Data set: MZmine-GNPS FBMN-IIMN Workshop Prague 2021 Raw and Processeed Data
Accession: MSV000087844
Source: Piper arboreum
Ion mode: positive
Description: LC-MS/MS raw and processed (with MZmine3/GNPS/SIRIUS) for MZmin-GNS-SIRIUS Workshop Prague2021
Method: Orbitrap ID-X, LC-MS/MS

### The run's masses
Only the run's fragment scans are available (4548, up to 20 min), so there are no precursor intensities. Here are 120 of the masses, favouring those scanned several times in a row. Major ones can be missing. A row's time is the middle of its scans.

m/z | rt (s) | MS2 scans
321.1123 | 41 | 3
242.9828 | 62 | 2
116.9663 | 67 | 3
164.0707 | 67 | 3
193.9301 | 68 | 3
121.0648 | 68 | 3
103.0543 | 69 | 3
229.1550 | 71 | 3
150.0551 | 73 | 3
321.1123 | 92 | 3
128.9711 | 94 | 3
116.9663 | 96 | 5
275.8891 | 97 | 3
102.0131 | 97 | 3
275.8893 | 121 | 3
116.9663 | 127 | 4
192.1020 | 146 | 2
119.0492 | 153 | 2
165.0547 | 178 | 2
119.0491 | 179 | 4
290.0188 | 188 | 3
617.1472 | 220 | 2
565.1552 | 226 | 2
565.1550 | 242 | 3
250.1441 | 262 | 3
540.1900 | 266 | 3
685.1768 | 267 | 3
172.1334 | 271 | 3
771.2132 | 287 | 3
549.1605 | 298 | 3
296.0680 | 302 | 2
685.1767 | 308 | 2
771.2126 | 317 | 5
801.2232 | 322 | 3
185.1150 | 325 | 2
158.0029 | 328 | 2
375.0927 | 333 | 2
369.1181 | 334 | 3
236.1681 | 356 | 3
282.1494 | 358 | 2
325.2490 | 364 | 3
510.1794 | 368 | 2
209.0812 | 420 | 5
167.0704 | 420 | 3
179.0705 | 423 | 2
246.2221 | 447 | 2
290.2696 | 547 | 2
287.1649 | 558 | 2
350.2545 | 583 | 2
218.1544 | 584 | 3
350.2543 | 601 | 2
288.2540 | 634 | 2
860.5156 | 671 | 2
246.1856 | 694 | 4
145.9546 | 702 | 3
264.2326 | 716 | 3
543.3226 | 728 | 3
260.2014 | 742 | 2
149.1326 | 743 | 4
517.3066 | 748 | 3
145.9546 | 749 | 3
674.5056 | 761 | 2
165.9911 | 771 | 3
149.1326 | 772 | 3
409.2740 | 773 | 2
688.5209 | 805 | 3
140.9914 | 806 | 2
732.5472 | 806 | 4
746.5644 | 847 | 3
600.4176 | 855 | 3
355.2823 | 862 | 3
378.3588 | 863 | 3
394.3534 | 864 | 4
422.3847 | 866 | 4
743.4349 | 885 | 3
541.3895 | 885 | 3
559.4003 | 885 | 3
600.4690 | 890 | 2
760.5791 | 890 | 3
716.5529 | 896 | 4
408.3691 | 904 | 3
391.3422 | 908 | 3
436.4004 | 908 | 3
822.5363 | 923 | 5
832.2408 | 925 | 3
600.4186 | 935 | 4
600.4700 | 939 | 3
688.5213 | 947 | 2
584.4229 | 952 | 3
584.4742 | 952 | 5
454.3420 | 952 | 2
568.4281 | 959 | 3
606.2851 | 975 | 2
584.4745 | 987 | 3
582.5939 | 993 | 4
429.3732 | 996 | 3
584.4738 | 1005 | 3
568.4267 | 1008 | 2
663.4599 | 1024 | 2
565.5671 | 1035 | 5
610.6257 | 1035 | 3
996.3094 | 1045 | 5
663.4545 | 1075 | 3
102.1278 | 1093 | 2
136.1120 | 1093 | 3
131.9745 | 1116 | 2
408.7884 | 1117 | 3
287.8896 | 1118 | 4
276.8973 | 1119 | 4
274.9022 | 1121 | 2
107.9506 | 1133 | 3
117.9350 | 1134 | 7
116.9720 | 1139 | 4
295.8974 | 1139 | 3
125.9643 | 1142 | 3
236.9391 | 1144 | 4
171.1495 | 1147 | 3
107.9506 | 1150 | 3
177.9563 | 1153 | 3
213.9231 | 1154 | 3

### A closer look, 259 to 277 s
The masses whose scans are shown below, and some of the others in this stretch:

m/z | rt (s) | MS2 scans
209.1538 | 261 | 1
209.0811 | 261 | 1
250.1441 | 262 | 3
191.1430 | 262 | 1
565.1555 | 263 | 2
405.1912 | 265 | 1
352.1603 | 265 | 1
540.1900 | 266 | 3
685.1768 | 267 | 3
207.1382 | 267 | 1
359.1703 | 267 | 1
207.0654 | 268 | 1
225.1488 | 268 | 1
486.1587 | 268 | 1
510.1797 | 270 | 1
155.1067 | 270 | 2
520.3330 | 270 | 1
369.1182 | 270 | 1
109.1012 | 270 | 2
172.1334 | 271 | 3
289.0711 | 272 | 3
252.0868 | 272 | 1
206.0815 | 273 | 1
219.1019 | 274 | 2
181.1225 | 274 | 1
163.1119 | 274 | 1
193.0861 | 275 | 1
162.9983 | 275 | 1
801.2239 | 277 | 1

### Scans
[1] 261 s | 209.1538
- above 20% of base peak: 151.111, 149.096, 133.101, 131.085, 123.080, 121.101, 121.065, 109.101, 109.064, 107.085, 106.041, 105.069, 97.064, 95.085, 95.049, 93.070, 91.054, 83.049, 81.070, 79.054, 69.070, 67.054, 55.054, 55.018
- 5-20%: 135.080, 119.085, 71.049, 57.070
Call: Ion C13H21O2+, likely [M+H]+ of C13H20O2; structure open. Confidence 0.71.
Annotated peaks:
  151.111 C10H15O+ (C3H6O lost)
  149.096 C10H13O+ (C3H8O lost)
  135.080 C9H11O+ (C4H10O lost)
  133.101 C10H13+ (C3H8O2 lost)
  131.085 C10H11+
  123.080 C8H11O+ (C5H10O lost)
  121.101 C9H13+ (C4H8O2 lost)
  121.065 C8H9O+ (C5H12O lost)
  119.085 C9H11+ (C4H10O2 lost)
  109.101 C8H13+ (C5H8O2 lost)
  109.064 C7H9O+ (C6H12O lost)
  107.085 C8H11+ (C5H10O2 lost)
  106.041 C7H6O+•
  105.069 C8H9+ (C5H12O2 lost)
  97.064 C6H9O+ (C7H12O lost)
  95.085 C7H11+ (C6H10O2 lost)
  95.049 C6H7O+ (C7H14O lost)
  93.070 C7H9+ (C6H12O2 lost)
  91.054 C7H7+ (C6H14O2 lost)
  83.049 C5H7O+ (C8H14O lost)
  81.070 C6H9+ (C7H12O2 lost)
  79.054 C6H7+ (C7H14O2 lost)
  71.049 C4H7O+ (C9H14O lost)
  69.070 C5H9+ (C8H12O2 lost)
  67.054 C5H7+ (C8H14O2 lost)
  57.070 C4H9+ (C9H12O2 lost)
  55.054 C4H7+ (C9H14O2 lost)
  55.018 C3H3O+ (C10H18O lost)
Chance of each structure for C13H20O2 [M+H]+:
  11% CC(=O)C=CC12OC1(C)CCCC2(C)C
  3% 8-(3,3-dimethyloxiran-2-yl)-6-methylocta-3,5-dien-2-one, CC(=O)C=CC=C(C)CCC1OC1(C)C
  86% none of these

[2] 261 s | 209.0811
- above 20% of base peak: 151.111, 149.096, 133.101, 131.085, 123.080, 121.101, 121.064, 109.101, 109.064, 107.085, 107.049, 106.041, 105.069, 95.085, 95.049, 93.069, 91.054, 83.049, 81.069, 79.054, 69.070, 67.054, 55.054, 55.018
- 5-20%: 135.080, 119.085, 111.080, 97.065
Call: Ion formula C11H13O4+; adduct and structure open. Confidence 1.00.
Annotated peaks:
  135.080 C9H11O+ (C2H2O3 lost)
  131.085 C10H11+ (CH2O4 lost)
  123.080 C8H11O+ (C3H2O3 lost)
  121.101 C9H13+ (C2O4 lost)
  121.064 C8H9O+ (C3H4O3 lost)
  119.085 C9H11+ (C2H2O4 lost)
  111.080 C7H11O+ (C4H2O3 lost)
  109.101 C8H13+ (C3O4 lost)
  109.064 C7H9O+ (C4H4O3 lost)
  107.085 C8H11+ (C3H2O4 lost)
  107.049 C7H7O+ (C4H6O3 lost)
  106.041 C7H6O+•
  105.069 C8H9+ (C3H4O4 lost)
  97.065 C6H9O+ (C5H4O3 lost)
  95.085 C7H11+ (C4H2O4 lost)
  95.049 C6H7O+ (C5H6O3 lost)
  93.069 C7H9+ (C4H4O4 lost)
  91.054 C7H7+ (C4H6O4 lost)
  83.049 C5H7O+ (C6H6O3 lost)
  81.069 C6H9+ (C5H4O4 lost)
  79.054 C6H7+ (C5H6O4 lost)
  69.070 C5H9+ (C6H4O4 lost)
  67.054 C5H7+ (C6H6O4 lost)
  55.054 C4H7+ (C7H6O4 lost)
  55.018 C3H3O+ (C8H10O3 lost)

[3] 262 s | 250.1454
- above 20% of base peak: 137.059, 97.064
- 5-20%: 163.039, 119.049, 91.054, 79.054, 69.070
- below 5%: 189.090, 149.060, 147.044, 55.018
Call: Ion formula C14H20NO3+; adduct and structure open. Confidence 1.00.
Annotated peaks:
  163.039 C9H7O3+ (C5H13N lost)
  147.044 C9H7O2+ (C5H13NO lost)
  137.059 C8H9O2+ (C6H11NO lost)
  119.049 C8H7O+ (C6H13NO2 lost)
  97.064 C6H9O+ (C8H11NO2 lost)
  91.054 C7H7+ (C7H13NO3 lost)
  79.054 C6H7+ (C8H13NO3 lost)
  69.070 C5H9+ (C9H11NO3 lost)

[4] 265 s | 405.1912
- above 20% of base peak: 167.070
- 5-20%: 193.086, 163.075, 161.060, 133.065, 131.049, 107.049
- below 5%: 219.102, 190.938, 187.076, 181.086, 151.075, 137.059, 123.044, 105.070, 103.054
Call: Ion formula C22H29O7+; adduct and structure open. Confidence 1.00.
Annotated peaks:
  193.086 C11H13O3+
  181.086 C10H13O3+
  167.070 C9H11O3+
  163.075 C10H11O2+
  161.060 C10H9O2+
  133.065 C9H9O+
  131.049 C9H7O+
  107.049 C7H7O+

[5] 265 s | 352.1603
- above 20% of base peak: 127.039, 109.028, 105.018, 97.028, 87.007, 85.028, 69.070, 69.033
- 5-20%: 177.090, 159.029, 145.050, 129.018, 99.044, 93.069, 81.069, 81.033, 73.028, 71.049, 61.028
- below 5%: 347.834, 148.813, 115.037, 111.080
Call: Ion C14H26NO9+, likely [M+NH4]+ of C14H22O9; structure open. Confidence 0.96.
Annotated peaks:
  177.090 C11H13O2+
  159.029 C6H7O5+ (C8H19NO4 lost)
  145.050 C6H9O4+
  129.018 C5H5O4+
  127.039 C6H7O3+
  111.080 C7H11O+
  109.028 C6H5O2+
  105.018 C3H5O4+
  99.044 C5H7O2+
  97.028 C5H5O2+
  93.069 C7H9+
  87.007 C3H3O3+
  85.028 C4H5O2+
  81.069 C6H9+
  81.033 C5H5O+
  73.028 C3H5O2+
  71.049 C4H7O+
  69.070 C5H9+
  69.033 C4H5O+
  61.028 C2H5O2+
Chance of each structure for C14H22O9 [M+NH4]+:
  10% CC(C)=CCOC1OC(COC(=O)CC(=O)O)C(O)C(O)C1O (in silico)
  4% C=CC(C)(C)OC1OC(COC(=O)CC(=O)O)C(O)C(O)C1O (in silico)
  86% none of these

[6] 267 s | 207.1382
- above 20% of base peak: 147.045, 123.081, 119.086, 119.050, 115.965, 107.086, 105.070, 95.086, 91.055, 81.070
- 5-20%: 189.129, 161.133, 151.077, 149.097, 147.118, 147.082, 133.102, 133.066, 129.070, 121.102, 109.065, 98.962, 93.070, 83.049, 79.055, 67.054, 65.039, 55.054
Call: Ion formula C13H19O2+; adduct and structure open. Confidence 1.00.
Annotated peaks:
  133.102 C10H13+ (C3H6O2 lost)
  129.070 C10H9+
  123.081 C8H11O+ (C5H8O lost)
  121.102 C9H13+ (C4H6O2 lost)
  119.086 C9H11+ (C4H8O2 lost)
  119.050 C8H7O+ (C5H12O lost)
  109.065 C7H9O+ (C6H10O lost)
  107.086 C8H11+ (C5H8O2 lost)
  105.070 C8H9+ (C5H10O2 lost)
  95.086 C7H11+ (C6H8O2 lost)
  93.070 C7H9+ (C6H10O2 lost)
  91.055 C7H7+ (C6H12O2 lost)
  83.049 C5H7O+ (C8H12O lost)
  81.070 C6H9+ (C7H10O2 lost)
  79.055 C6H7+ (C7H12O2 lost)
  67.054 C5H7+ (C8H12O2 lost)
  65.039 C5H5+ (C8H14O2 lost)
  55.054 C4H7+ (C9H12O2 lost)

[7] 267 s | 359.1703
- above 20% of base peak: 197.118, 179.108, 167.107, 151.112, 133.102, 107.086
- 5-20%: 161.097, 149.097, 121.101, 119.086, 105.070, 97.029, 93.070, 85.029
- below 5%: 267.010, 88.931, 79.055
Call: Small ions: 121.101 C9H13+, 119.086 C9H11+, 107.086 C8H11+, 105.070 C8H9+, 97.029 C5H5O2+, 93.070 C7H9+, 85.029 C4H5O2+. No formula scored well. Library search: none.

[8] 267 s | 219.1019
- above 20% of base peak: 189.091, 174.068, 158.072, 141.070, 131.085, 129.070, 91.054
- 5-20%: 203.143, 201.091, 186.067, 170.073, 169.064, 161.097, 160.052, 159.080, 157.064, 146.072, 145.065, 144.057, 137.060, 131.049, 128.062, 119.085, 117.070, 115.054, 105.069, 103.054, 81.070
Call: Ion formula C13H15O3+; adduct and structure open. Confidence 1.00.
Annotated peaks:
  201.091 C13H13O2+ (H2O lost)
  189.091 C12H13O2+ (CH2O lost)
  186.067 C12H10O2+•
  174.068 C11H10O2+•
  170.073 C12H10O+•
  169.064 C12H9O+
  159.080 C11H11O+ (C2H4O2 lost)
  158.072 C11H10O+•
  157.064 C11H9O+ (C2H6O2 lost)
  146.072 C10H10O+•
  145.065 C10H9O+ (C3H6O2 lost)
  141.070 C11H9+ (C2H6O3 lost)
  137.060 C8H9O2+ (C5H6O lost)
  131.085 C10H11+ (C3H4O3 lost)
  131.049 C9H7O+ (C4H8O2 lost)
  129.070 C10H9+ (C3H6O3 lost)
  128.062 C10H8+•
  119.085 C9H11+ (C4H4O3 lost)
  117.070 C9H9+ (C4H6O3 lost)
  115.054 C9H7+ (C4H8O3 lost)
  105.069 C8H9+ (C5H6O3 lost)
  103.054 C8H7+ (C5H8O3 lost)
  91.054 C7H7+ (C6H8O3 lost)
  81.070 C6H9+ (C7H6O3 lost)

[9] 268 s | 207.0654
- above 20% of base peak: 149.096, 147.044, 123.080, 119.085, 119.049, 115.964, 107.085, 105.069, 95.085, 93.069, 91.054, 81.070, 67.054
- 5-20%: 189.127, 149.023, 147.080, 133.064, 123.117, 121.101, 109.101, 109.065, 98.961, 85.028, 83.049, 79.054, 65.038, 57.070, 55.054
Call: Ion formula C11H11O4+; adduct and structure open. Confidence 1.00.
Annotated peaks:
  149.023 C8H5O3+ (C3H6O lost)
  147.044 C9H7O2+ (C2H4O2 lost)
  133.064 C9H9O+ (C2H2O3 lost)
  123.080 C8H11O+ (C3O3 lost)
  119.085 C9H11+ (C2O4 lost)
  119.049 C8H7O+ (C3H4O3 lost)
  109.065 C7H9O+ (C4H2O3 lost)
  107.085 C8H11+ (C3O4 lost)
  105.069 C8H9+ (C3H2O4 lost)
  93.069 C7H9+ (C4H2O4 lost)
  91.054 C7H7+ (C4H4O4 lost)
  85.028 C4H5O2+ (C7H6O2 lost)
  83.049 C5H7O+ (C6H4O3 lost)
  79.054 C6H7+ (C5H4O4 lost)
  67.054 C5H7+ (C6H4O4 lost)
  65.038 C5H5+ (C6H6O4 lost)
  55.054 C4H7+ (C7H4O4 lost)

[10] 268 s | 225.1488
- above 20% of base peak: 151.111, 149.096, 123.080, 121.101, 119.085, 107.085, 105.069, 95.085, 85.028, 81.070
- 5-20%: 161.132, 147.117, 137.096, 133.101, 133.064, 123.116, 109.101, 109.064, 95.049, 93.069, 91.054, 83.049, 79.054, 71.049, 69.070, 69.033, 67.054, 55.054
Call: Ion C13H21O3+, likely [M+H]+ of C13H20O3; structure open. Confidence 0.93.
Annotated peaks:
  161.132 C12H17+ (CH2O2 + H2O lost)
  151.111 C10H15O+ (C3H6O2 lost)
  149.096 C10H13O+ (C3H8O2 lost)
  147.117 C11H15+ (C2H6O3 lost)
  137.096 C9H13O+ (C4H8O2 lost)
  133.101 C10H13+ (C3H8O3 lost)
  123.116 C9H15+ (C4H6O3 lost)
  123.080 C8H11O+ (C5H10O2 lost)
  121.101 C9H13+ (C4H8O3 lost)
  119.085 C9H11+ (C4H10O3 lost)
  109.101 C8H13+ (C5H8O3 lost)
  109.064 C7H9O+ (C6H12O2 lost)
  107.085 C8H11+ (C5H10O3 lost)
  105.069 C8H9+ (C5H12O3 lost)
  95.085 C7H11+ (C6H10O3 lost)
  95.049 C6H7O+ (C7H14O2 lost)
  93.069 C7H9+ (C6H12O3 lost)
  91.054 C7H7+ (C6H14O3 lost)
  85.028 C4H5O2+ (C9H16O lost)
  83.049 C5H7O+ (C8H14O2 lost)
  81.070 C6H9+ (C7H12O3 lost)
  79.054 C6H7+ (C7H14O3 lost)
  71.049 C4H7O+ (C9H14O2 lost)
  69.070 C5H9+ (C8H12O3 lost)
  69.033 C4H5O+ (C9H16O2 lost)
  67.054 C5H7+ (C8H14O3 lost)
  55.054 C4H7+ (C9H14O3 lost)

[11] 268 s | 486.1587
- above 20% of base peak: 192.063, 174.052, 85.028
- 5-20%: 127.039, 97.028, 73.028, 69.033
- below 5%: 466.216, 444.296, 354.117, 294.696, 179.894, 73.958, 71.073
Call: Ion formula C21H28NO12+; adduct and structure open. Confidence 0.93.
Annotated peaks:
  354.117 C16H20NO8+ (C5H8O4 lost)
  127.039 C6H7O3+
  97.028 C5H5O2+
  85.028 C4H5O2+
  73.028 C3H5O2+
  69.033 C4H5O+

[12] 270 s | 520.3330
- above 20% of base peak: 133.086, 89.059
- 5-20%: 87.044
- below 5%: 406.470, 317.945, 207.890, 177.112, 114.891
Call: Best structure, with high confidence: undecaethylene glycol, OCCOCCOCCOCCOCCOCCOCCOCCOCCOCCOCCO (C22H46O12, [M+NH4]+). Confidence 0.95. Likely class: Organooxygen compounds.
Annotated peaks:
  133.086 C6H13O3+ (*CCOCCOCCO)
  89.059 C4H9O2+ (*CCOCCO)
  87.044 C4H7O2+
Chance of each structure for C22H46O12 [M+NH4]+:
  95% undecaethylene glycol, OCCOCCOCCOCCOCCOCCOCCOCCOCCOCCOCCO
  5% none of these

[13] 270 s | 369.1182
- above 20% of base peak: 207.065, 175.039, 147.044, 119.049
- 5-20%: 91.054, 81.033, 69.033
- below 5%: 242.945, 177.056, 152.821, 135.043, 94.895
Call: Ion formula C17H21O9+; adduct and structure open. Confidence 1.00. Likely class: Cinnamic acids and derivatives.
Annotated peaks:
  207.065 C11H11O4+ (C6H10O5 lost)
  175.039 C10H7O3+ (C7H14O6 lost)
  147.044 C9H7O2+
  135.043 C8H7O2+
  119.049 C8H7O+
  91.054 C7H7+
  81.033 C5H5O+
  69.033 C4H5O+

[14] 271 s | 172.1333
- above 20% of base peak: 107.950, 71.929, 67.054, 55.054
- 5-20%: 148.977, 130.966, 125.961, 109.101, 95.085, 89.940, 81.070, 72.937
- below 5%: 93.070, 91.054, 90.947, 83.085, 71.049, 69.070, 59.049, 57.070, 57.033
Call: Ion formula C9H18NO2+; adduct and structure open. Confidence 0.99.
Annotated peaks:
  109.101 C8H13+ (CH5NO2 lost)
  95.085 C7H11+ (C2H7NO2 lost)
  81.070 C6H9+ (C3H9NO2 lost)
  69.070 C5H9+ (C4H9NO2 lost)
  67.054 C5H7+ (C4H11NO2 lost)
  59.049 C3H7O+ (C6H11NO lost)
  55.054 C4H7+ (C5H11NO2 lost)

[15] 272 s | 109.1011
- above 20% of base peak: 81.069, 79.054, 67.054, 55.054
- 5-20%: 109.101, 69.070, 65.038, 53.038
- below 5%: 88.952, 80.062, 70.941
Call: Ion formula C8H13+; adduct and structure open. Confidence 1.00.
Annotated peaks:
  109.101 C8H13+ (precursor)
  81.069 C6H9+ (C2H4 lost)
  79.054 C6H7+ (C2H6 lost)
  69.070 C5H9+ (C3H4 lost)
  67.054 C5H7+ (C3H6 lost)
  65.038 C5H5+ (C3H8 lost)
  55.054 C4H7+ (C4H6 lost)
  53.038 C4H5+ (C4H8 lost)

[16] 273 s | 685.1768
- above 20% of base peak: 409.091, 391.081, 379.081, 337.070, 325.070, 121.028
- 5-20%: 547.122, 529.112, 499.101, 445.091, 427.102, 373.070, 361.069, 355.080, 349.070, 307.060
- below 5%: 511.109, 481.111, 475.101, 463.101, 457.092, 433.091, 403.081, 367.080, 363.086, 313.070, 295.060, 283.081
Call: Ion C33H33O16+, likely [M+H]+ of C33H32O16; structure open. Confidence 0.99. Likely class: Flavonoids.
Annotated peaks:
  547.122 C29H23O11+ (C4H10O5 lost)
  481.111 C25H21O10+
  445.091 C25H17O8+
  427.102 C22H19O9+
  409.091 C22H17O8+
  391.081 C22H15O7+
  379.081 C21H15O7+
  373.070 C22H13O6+
  361.069 C21H13O6+
  355.080 C19H15O7+
  349.070 C20H13O6+
  337.070 C19H13O6+
  325.070 C18H13O6+
  307.060 C18H11O5+
  295.060 C17H11O5+
  121.028 C7H5O2+
Chance of each structure for C33H32O16 [M+H]+:
  8% O=C(OC1C(c2c(O)c(C3OCC(O)C(O)C3O)c(O)c3c(=O)cc(-c4ccc(O)cc4)oc23)OC(CO)C(O)C1O)c1ccc(O)cc1 (in silico)
  4% O=C(OC1C(c2c(O)c(C3OCC(O)C(O)C3O)c3oc(-c4ccc(O)cc4)cc(=O)c3c2O)OC(CO)C(O)C1O)c1ccc(O)cc1 (in silico)
  88% none of these

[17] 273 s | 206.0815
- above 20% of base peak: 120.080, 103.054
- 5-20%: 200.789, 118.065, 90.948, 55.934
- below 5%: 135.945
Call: Ion formula C11H12NO3+; adduct and structure open. Confidence 1.00.
Annotated peaks:
  120.080 C8H10N+ (C3H2O3 lost)
  118.065 C8H8N+ (C3H4O3 lost)
  103.054 C8H7+ (C3H5NO3 lost)
Chance of each structure for C11H11NO3 [M+H]+:
  12% 3-(2,3-dihydroindol-1-yl)-3-oxopropanoic acid, O=C(O)CC(=O)N1CCc2ccccc21
  3% O=C(O)CC(=O)NC=Cc1ccccc1 (in silico)
  85% none of these

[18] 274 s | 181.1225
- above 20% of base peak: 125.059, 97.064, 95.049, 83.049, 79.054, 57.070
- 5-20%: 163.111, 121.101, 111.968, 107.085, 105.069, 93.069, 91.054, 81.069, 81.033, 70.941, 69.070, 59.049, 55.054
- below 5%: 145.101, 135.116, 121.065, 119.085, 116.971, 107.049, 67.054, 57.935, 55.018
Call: Ion C11H17O2+, likely [M+H]+ of C11H16O2; structure open. Confidence 0.95.
Annotated peaks:
  163.111 C11H15O+ (H2O lost)
  145.101 C11H13+ (2 H2O lost)
  125.059 C7H9O2+ (C4H8 lost)
  121.101 C9H13+ (C2H4O2 lost)
  119.085 C9H11+ (C2H6O2 lost)
  107.085 C8H11+ (C3H6O2 lost)
  105.069 C8H9+ (C3H8O2 lost)
  97.064 C6H9O+ (C5H8O lost)
  95.049 C6H7O+ (C5H10O lost)
  93.069 C7H9+ (C4H8O2 lost)
  91.054 C7H7+ (C4H10O2 lost)
  83.049 C5H7O+ (C6H10O lost)
  81.069 C6H9+ (C5H8O2 lost)
  81.033 C5H5O+ (C6H12O lost)
  79.054 C6H7+ (C5H10O2 lost)
  69.070 C5H9+ (C6H8O2 lost)
  67.054 C5H7+ (C6H10O2 lost)
  59.049 C3H7O+ (C8H10O lost)
  57.070 C4H9+ (C7H8O2 lost)
  55.054 C4H7+ (C7H10O2 lost)
  55.018 C3H3O+ (C8H14O lost)

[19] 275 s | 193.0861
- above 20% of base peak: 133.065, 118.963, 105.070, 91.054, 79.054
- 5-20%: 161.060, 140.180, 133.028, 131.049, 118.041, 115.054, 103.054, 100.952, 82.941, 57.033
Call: Ion formula C11H13O3+; adduct and structure open. Confidence 1.00.
Annotated peaks:
  133.065 C9H9O+ (C2H4O2 lost)
  133.028 C8H5O2+ (C3H8O lost)
  131.049 C9H7O+ (C2H6O2 lost)
  115.054 C9H7+ (C2H6O3 lost)
  105.070 C8H9+ (C3H4O3 lost)
  103.054 C8H7+ (C3H6O3 lost)
  91.054 C7H7+ (C4H6O3 lost)
  79.054 C6H7+ (C5H6O3 lost)
  57.033 C3H5O+ (C8H8O2 lost)

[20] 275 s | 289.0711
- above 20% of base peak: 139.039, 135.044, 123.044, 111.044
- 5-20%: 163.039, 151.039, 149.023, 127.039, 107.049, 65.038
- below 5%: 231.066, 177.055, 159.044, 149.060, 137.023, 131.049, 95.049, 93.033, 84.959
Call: Ion C15H13O6+, likely [M+H]+ of C15H12O6; structure open. Confidence 0.96.
Annotated peaks:
  163.039 C9H7O3+ (C6H6O3 lost)
  151.039 C8H7O3+ (C7H6O3 lost)
  149.023 C8H5O3+ (C7H8O3 lost)
  139.039 C7H7O3+ (C8H6O3 lost)
  135.044 C8H7O2+ (C7H6O4 lost)
  127.039 C6H7O3+ (C9H6O3 lost)
  123.044 C7H7O2+ (C8H6O4 lost)
  111.044 C6H7O2+ (C9H6O4 lost)
  107.049 C7H7O+ (C8H6O5 lost)
  65.038 C5H5+
Chance of each structure for C15H12O6 [M+H]+:
  11% 2-(3,4-dihydroxyphenyl)-2H-chromene-3,5,7-triol, OC1=Cc2c(O)cc(O)cc2OC1c1ccc(O)c(O)c1
  3% O=C1Oc2cc(O)cc(O)c2CC1c1ccc(O)cc1O
  3% 2-(2,6-dihydroxyphenyl)-5,7-dihydroxy-4H-chromen-3-one, O=C1Cc2c(O)cc(O)cc2OC1c1c(O)cccc1O
  83% none of these

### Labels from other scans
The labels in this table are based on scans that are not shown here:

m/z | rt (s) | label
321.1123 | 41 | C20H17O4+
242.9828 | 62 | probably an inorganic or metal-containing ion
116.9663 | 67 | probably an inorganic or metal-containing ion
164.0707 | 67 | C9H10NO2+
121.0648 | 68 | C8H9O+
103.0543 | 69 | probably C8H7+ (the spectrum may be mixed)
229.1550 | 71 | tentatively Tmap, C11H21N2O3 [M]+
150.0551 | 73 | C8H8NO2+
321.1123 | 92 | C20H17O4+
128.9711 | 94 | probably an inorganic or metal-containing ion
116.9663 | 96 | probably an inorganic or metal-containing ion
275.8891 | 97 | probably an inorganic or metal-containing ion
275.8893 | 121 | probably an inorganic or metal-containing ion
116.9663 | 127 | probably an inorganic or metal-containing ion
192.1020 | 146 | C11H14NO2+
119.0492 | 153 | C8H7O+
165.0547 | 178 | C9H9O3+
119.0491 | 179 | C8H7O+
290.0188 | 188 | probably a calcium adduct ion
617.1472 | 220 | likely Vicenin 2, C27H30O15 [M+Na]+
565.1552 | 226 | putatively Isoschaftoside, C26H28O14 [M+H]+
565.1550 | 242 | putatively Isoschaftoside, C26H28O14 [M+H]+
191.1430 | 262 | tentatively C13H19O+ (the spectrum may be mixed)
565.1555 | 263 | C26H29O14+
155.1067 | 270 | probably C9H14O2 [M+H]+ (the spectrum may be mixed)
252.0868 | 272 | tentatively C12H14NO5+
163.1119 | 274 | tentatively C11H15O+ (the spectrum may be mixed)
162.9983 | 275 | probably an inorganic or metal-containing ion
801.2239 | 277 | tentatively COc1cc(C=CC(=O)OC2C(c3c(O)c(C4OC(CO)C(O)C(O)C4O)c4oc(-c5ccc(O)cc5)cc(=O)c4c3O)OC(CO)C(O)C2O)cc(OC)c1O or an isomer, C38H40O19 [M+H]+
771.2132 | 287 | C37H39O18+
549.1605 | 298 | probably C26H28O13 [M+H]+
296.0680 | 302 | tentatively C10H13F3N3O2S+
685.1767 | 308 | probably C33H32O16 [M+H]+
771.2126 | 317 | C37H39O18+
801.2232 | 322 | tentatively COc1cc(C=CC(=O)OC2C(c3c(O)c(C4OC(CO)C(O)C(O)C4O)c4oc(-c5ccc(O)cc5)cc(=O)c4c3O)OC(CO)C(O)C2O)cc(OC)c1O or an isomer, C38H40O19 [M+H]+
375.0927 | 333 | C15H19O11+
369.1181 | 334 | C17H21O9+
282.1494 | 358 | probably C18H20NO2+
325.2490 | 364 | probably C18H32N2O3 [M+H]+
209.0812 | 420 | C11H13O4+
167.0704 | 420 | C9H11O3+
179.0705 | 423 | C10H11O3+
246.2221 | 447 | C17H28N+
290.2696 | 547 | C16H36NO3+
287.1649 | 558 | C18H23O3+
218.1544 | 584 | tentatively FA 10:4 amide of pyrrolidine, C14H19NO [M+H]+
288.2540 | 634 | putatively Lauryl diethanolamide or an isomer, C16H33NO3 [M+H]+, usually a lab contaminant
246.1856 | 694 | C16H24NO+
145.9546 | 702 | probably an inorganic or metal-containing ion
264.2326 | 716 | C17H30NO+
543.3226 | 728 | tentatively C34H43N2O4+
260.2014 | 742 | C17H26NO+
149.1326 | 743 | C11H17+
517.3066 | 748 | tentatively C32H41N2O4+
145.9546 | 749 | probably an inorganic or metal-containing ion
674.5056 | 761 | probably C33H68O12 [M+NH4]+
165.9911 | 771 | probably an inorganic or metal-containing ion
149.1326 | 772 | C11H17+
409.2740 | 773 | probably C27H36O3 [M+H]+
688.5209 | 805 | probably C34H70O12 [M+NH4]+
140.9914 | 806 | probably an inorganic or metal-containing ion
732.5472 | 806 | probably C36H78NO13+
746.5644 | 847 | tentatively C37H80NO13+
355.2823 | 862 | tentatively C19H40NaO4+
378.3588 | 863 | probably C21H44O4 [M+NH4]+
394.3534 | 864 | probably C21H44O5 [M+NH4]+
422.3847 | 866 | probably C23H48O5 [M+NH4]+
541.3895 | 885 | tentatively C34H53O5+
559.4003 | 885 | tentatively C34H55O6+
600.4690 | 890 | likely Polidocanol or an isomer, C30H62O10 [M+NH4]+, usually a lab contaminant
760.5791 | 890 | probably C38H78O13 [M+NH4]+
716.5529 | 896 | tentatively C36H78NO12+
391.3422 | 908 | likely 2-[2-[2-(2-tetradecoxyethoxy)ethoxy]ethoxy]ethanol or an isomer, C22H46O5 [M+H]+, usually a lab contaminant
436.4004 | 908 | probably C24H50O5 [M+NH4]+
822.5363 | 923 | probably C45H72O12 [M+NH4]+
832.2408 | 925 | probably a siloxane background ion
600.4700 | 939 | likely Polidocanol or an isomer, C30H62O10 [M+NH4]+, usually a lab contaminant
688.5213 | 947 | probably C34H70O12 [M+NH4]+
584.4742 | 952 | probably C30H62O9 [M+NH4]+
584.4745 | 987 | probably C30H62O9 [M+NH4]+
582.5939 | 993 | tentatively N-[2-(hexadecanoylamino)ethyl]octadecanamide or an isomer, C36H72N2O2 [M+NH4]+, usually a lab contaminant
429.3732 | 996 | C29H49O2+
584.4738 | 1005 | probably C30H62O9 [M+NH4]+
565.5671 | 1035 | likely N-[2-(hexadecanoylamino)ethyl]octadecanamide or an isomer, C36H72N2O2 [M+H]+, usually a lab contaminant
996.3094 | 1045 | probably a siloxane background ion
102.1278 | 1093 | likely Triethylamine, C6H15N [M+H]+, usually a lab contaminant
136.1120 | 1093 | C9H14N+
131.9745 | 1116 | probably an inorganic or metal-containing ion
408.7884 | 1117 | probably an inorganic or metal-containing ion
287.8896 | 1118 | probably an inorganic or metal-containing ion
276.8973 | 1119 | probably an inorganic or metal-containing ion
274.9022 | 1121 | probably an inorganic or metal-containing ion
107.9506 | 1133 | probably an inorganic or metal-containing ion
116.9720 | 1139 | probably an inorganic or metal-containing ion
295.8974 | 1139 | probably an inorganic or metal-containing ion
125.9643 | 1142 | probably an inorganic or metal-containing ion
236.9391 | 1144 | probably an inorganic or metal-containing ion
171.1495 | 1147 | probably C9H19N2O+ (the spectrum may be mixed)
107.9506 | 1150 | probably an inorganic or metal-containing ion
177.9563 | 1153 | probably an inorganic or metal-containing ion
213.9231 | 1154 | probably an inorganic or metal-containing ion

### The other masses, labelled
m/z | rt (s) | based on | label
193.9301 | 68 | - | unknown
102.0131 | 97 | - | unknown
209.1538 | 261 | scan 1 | probably C13H20O2 [M+H]+
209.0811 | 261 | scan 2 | C11H13O4+
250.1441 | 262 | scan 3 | C14H20NO3+
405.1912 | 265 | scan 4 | C22H29O7+
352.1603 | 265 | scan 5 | probably C14H22O9 [M+NH4]+
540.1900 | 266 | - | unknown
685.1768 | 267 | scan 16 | probably C33H32O16 [M+H]+
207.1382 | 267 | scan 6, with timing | probably [M+H-H2O]+ of the molecule that gives 225.1488 (C13H20O3)
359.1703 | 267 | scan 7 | unknown
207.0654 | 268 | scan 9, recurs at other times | C11H11O4+ (perhaps background, or a peak's tail)
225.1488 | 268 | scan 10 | probably C13H20O3 [M+H]+
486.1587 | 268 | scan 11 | C21H28NO12+
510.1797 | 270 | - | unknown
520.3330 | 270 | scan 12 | undecaethylene glycol, C22H46O12 [M+NH4]+, usually a lab contaminant
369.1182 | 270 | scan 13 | C17H21O9+
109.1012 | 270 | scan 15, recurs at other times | C8H13+ (perhaps background, or a peak's tail)
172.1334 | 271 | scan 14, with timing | probably [M+NH4]+ of the molecule that gives 155.1067 (C9H14O2)
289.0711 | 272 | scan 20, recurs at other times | probably C15H12O6 [M+H]+ (perhaps background, or a peak's tail)
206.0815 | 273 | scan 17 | C11H12NO3+
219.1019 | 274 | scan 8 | C13H15O3+
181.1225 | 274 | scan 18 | probably C11H16O2 [M+H]+
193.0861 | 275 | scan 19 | C11H13O3+
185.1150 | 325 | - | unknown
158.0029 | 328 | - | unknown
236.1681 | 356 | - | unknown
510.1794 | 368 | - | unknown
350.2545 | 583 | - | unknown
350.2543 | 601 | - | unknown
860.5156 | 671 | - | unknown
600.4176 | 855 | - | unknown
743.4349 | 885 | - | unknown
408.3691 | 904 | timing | probably [M+NH4]+ of the molecule that gives 391.3422 (C22H46O5), usually a lab contaminant
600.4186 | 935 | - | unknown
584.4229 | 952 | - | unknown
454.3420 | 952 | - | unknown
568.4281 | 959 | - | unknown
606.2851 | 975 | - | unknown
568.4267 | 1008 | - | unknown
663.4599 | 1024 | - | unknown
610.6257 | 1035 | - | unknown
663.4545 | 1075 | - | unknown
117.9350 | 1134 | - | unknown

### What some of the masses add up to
- At 268 s, 2 masses probably come from one molecule, C13H20O3: 225.1488 [M+H]+ and 207.1382 [M+H-H2O]+.
- At 270 s, 2 masses probably come from one molecule, C9H14O2: 155.1067 [M+H]+ and 172.1334 [M+NH4]+.
- At 908 s, 2 masses probably come from one molecule, likely 2-[2-[2-(2-tetradecoxyethoxy)ethoxy]ethoxy]ethanol or an isomer (C22H46O5), usually a lab contaminant: 391.3422 [M+H]+ and 408.3691 [M+NH4]+.